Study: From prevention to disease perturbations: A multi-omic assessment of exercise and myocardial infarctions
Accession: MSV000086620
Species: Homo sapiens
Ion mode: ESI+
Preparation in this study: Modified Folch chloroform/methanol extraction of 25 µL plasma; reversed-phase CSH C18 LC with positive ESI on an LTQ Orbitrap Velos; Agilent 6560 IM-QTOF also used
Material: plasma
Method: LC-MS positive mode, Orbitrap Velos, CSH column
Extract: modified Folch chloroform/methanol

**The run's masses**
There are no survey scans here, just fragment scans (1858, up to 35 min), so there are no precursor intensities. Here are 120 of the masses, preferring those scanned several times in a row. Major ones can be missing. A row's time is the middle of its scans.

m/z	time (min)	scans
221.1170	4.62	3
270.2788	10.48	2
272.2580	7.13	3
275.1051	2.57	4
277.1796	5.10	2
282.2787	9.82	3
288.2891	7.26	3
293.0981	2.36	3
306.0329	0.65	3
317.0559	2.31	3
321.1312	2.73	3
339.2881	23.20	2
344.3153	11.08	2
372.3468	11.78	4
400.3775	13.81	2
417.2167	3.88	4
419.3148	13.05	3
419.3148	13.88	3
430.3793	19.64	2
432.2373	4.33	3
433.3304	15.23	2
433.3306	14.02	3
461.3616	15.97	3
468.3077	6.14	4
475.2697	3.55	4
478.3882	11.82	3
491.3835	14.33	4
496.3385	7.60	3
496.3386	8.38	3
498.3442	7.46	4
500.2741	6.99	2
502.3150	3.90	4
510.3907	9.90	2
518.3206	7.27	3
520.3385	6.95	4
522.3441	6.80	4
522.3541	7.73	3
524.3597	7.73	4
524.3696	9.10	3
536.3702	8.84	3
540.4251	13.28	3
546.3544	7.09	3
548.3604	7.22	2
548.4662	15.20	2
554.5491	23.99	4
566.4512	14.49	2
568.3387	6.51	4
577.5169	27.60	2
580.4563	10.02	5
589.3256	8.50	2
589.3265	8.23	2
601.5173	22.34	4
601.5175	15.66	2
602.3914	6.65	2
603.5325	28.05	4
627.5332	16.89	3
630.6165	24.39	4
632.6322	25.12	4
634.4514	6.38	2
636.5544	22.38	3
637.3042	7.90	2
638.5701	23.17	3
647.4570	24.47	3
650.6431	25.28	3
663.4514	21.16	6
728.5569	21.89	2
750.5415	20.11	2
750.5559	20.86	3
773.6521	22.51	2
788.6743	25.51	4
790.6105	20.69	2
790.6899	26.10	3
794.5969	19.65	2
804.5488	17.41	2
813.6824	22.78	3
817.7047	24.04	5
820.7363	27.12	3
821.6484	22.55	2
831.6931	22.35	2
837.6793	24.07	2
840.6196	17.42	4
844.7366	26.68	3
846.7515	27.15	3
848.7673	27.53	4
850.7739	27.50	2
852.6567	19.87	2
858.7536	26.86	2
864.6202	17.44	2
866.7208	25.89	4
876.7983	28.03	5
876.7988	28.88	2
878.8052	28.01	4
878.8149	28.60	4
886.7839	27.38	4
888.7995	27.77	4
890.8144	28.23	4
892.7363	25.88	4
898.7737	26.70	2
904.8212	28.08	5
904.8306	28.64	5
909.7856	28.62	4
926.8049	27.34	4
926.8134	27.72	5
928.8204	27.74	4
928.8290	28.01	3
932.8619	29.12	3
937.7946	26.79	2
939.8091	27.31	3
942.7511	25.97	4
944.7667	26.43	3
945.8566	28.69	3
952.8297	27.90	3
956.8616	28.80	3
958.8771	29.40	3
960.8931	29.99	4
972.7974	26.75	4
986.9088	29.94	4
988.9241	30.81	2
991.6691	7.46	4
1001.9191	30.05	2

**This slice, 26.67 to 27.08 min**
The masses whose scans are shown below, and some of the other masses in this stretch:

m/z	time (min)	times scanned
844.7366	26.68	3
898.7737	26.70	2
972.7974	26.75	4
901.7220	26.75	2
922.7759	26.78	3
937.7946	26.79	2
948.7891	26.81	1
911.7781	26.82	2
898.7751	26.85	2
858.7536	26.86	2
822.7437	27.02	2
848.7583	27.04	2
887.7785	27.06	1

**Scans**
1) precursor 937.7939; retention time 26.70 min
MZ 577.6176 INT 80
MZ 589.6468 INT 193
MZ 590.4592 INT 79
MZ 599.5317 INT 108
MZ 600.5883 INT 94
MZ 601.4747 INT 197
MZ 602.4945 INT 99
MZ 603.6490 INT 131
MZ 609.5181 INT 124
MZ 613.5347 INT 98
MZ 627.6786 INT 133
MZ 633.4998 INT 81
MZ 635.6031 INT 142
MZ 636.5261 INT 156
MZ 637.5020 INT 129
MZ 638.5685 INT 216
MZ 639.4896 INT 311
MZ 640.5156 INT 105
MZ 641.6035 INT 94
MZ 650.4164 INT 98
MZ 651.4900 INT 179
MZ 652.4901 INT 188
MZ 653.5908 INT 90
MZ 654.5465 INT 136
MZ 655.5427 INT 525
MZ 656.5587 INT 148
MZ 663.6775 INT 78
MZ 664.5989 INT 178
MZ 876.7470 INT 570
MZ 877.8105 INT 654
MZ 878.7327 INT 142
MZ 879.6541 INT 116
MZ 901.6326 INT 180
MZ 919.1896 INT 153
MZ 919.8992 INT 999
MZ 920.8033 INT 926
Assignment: The ion is C59H105N2O6+. This ion alone may not settle the call.

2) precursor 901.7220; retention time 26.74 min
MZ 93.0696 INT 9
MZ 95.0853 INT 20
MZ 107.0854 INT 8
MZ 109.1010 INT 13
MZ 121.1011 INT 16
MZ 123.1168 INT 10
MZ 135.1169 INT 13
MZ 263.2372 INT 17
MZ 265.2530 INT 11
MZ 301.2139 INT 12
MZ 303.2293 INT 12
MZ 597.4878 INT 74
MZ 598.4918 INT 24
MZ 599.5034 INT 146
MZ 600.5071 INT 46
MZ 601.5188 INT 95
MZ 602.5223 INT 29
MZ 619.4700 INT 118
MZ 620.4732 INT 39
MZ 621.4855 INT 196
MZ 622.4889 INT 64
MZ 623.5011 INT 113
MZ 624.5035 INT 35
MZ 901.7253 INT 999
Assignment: Ion C57H98NaO6+, likely [M+Na]+ of C57H98O6; structure open. Likely class: Glycerolipids.
Annotated peaks: 93.0696 C7H9+; 95.0853 C7H11+; 107.0854 C8H11+; 109.1010 C8H13+; 121.1011 C9H13+; 123.1168 C9H15+; 135.1169 C10H15+; 263.2372 C18H31O+; 265.2530 C18H33O+; 301.2139 C18H30NaO2+; 303.2293 C18H32NaO2+; 597.4878 C39H65O4+; 599.5034 C39H67O4+; 901.7253 C57H98NaO6+ precursor

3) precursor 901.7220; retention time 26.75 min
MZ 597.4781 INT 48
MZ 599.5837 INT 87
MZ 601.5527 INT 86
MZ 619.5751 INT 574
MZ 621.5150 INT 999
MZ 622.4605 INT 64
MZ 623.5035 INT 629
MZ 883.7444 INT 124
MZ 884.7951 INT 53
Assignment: The ion is C57H98NaO6+. This scan alone may not settle the call.

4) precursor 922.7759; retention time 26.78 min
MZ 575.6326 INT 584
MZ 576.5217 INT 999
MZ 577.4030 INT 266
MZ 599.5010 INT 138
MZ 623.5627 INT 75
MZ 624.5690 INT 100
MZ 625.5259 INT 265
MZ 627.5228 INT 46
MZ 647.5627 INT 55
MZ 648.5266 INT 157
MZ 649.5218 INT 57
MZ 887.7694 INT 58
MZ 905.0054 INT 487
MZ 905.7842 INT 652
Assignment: The ion is C59H102NO6+. The selected precursor is its M+2 isotope peak.

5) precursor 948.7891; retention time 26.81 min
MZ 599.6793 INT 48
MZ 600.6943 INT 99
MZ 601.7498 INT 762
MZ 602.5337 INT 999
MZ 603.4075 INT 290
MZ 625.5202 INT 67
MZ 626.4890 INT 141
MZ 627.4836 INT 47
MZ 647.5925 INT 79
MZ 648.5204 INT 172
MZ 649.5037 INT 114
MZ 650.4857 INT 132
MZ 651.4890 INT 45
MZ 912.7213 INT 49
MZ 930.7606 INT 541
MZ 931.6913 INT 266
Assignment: The ion is C61H104NO6+. The selected precursor is its M+2 isotope peak.

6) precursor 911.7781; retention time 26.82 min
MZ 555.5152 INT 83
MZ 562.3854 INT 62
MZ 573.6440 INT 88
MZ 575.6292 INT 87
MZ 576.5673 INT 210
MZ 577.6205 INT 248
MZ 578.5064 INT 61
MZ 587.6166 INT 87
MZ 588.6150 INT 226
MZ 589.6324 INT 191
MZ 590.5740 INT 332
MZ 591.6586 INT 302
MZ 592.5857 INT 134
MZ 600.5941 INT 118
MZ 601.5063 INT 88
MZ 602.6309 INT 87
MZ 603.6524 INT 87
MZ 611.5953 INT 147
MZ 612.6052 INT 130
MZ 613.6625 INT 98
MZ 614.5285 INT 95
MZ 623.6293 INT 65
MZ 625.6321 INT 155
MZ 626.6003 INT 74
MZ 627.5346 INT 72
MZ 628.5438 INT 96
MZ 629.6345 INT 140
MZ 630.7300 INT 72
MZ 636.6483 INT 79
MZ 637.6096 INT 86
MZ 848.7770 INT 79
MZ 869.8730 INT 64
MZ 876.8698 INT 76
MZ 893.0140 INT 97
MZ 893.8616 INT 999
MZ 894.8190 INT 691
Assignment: Tentative composition C57H103N2O6+. This ion alone may not settle the call.

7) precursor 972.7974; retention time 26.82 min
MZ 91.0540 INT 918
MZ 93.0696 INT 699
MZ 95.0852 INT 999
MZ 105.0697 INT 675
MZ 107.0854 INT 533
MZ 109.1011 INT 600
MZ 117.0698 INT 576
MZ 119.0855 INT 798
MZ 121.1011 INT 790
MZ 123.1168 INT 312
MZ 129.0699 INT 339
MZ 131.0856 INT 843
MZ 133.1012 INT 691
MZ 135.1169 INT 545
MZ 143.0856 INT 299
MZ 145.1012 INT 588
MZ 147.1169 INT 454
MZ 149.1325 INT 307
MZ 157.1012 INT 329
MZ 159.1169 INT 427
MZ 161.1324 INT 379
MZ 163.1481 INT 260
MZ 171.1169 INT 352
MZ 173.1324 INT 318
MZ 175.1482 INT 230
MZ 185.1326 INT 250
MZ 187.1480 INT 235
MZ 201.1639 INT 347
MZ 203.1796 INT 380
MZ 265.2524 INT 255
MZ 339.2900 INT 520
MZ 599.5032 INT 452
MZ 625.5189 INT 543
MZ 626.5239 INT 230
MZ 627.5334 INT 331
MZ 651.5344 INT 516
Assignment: Level 3: TG 60:10 | C63H102O6 | [M+NH4]+.
Annotated peaks: 91.0540 C7H7+; 93.0696 C7H9+; 95.0852 C7H11+; 105.0697 C8H9+; 107.0854 C8H11+; 109.1011 C8H13+; 117.0698 C9H9+; 119.0855 C9H11+; 121.1011 C9H13+; 123.1168 C9H15+; 129.0699 C10H9+; 131.0856 C10H11+; 133.1012 C10H13+; 135.1169 C10H15+; 143.0856 C11H11+; 145.1012 C11H13+; 147.1169 C11H15+; 149.1325 C11H17+; 157.1012 C12H13+; 159.1169 C12H15+; 161.1324 C12H17+; 163.1481 C12H19+; 171.1169 C13H15+; 173.1324 C13H17+; 175.1482 C13H19+; 185.1326 C14H17+; 187.1480 C14H19+; 201.1639 C15H21+; 203.1796 C15H23+; 265.2524 C18H33O+; 339.2900 C21H39O3+; 599.5032 C39H67O4+; 625.5189 C41H69O4+; 627.5334 C41H71O4+; 651.5344 C43H71O4+

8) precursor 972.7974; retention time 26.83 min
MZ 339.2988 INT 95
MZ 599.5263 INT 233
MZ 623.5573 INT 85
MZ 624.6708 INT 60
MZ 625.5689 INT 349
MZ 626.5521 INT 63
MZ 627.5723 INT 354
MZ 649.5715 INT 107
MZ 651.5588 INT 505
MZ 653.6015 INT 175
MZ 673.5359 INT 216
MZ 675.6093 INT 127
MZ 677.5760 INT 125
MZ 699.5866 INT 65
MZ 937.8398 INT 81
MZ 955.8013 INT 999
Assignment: Tentative composition C63H106NO6+. Likely class: Glycerolipids.
Annotated peaks: 623.5573 C46H71+; 625.5689 C46H73+; 626.5521 C41H72NO3+; 627.5723 C42H75O3+; 649.5715 C48H73+; 651.5588 C43H73NO3+•; 653.6015 C48H77+; 675.6093 C47H79O2+; 677.5760 C45H75NO3+•; 955.8013 C63H105NO5+•

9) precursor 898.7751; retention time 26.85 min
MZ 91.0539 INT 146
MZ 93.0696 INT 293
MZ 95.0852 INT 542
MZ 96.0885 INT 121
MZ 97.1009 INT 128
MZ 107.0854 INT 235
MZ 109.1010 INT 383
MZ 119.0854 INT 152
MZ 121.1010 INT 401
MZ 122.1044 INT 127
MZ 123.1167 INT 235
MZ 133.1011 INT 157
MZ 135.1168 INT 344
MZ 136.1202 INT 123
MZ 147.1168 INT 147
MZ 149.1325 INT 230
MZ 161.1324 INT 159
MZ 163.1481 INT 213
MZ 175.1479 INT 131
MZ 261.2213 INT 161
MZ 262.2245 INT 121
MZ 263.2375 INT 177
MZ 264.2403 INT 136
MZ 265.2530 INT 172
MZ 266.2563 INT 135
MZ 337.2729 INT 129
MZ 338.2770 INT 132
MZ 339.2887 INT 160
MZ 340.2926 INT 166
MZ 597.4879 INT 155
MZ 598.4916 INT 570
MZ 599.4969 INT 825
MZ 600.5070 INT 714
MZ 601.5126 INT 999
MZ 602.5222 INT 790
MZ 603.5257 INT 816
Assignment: The ion is C57H102NO6+. The selected precursor is its M+2 isotope peak.

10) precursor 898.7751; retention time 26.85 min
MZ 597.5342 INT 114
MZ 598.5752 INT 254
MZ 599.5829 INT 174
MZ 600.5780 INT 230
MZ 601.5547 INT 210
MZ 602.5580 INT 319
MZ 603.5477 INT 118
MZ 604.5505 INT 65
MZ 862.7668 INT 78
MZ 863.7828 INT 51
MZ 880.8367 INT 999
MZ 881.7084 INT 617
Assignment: Tentative composition C57H102NO6+. The selected precursor is its M+2 isotope peak.

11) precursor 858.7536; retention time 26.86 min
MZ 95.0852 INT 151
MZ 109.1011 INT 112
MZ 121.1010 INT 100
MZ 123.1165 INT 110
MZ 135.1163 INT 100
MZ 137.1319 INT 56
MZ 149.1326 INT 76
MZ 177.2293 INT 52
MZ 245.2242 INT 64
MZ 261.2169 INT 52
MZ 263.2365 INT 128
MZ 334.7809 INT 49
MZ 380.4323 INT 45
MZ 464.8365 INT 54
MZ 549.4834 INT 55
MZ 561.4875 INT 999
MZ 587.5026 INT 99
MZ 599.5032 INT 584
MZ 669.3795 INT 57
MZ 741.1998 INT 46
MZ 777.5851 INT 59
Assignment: triacylglycerol; TG 51:4; C54H96O6; [M+NH4]+.
Annotated peaks: 95.0852 C7H11+; 109.1011 C8H13+; 121.1010 C9H13+; 123.1165 C9H15+; 135.1163 C10H15+; 137.1319 C10H17+; 149.1326 C11H17+; 263.2365 C18H31O+; 561.4875 C36H65O4+; 587.5026 C38H67O4+; 599.5032 C39H67O4+

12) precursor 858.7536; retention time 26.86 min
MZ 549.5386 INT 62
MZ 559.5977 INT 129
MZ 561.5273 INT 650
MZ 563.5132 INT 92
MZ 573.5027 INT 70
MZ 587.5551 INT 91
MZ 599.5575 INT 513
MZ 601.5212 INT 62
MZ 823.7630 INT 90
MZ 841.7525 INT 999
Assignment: Tentative composition C54H100NO6+. This scan alone may not settle the call.

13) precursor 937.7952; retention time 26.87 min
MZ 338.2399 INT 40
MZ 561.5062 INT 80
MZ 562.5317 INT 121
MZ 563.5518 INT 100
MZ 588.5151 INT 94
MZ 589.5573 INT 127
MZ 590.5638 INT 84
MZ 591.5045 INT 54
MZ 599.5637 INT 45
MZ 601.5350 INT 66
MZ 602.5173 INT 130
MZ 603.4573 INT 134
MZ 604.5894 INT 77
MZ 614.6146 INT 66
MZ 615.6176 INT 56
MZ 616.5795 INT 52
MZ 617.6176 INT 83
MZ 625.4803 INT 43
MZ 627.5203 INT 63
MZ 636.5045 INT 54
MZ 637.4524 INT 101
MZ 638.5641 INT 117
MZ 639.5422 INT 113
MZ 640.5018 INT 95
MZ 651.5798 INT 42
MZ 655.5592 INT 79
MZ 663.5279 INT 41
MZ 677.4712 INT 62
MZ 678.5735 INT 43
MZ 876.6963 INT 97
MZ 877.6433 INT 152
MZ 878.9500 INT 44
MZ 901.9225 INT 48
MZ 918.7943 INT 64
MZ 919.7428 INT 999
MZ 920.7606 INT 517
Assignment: Tentative composition C59H105N2O6+. This ion alone may not settle the call.

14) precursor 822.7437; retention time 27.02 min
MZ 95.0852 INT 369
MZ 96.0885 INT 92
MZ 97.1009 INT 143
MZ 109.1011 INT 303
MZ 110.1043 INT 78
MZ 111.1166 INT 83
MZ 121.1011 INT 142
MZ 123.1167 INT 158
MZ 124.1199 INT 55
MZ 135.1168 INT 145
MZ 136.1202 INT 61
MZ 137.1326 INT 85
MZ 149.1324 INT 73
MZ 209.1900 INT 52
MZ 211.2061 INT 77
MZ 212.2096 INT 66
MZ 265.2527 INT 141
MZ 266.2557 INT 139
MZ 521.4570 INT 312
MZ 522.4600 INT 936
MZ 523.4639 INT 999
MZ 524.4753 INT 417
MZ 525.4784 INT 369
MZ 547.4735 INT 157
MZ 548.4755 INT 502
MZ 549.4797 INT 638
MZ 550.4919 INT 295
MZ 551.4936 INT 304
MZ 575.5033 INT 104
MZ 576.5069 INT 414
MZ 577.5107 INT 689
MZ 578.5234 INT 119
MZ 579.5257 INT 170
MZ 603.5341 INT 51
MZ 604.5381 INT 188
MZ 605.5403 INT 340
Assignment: The ion is C51H98NO6+. The selected precursor is its M+2 isotope peak.

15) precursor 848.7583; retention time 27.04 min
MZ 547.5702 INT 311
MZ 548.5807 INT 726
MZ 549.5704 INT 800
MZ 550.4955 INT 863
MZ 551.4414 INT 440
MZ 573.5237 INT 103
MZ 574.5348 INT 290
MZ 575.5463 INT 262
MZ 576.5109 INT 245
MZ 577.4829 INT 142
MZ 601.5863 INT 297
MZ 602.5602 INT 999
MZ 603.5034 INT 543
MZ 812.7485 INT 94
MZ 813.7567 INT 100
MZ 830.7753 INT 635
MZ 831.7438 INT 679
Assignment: Tentative composition C53H100NO6+. The selected precursor is its M+2 isotope peak.

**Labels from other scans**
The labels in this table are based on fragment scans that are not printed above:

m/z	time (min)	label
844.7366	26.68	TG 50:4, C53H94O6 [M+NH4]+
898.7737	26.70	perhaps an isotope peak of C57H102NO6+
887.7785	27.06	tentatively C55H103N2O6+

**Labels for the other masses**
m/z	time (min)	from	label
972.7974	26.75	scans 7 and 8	TG 60:10, C63H102O6 [M+NH4]+
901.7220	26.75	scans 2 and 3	probably C57H98O6 [M+Na]+
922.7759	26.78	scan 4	perhaps an isotope peak of C59H102NO6+
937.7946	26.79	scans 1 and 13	probably C59H105N2O6+
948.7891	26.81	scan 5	perhaps an isotope peak of C61H104NO6+
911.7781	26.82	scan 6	tentatively C57H103N2O6+
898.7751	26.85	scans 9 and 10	perhaps an isotope peak of C57H102NO6+
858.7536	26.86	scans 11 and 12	TG 51:4, C54H96O6 [M+NH4]+
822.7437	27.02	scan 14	perhaps an isotope peak of C51H98NO6+
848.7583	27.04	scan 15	perhaps an isotope peak of C53H100NO6+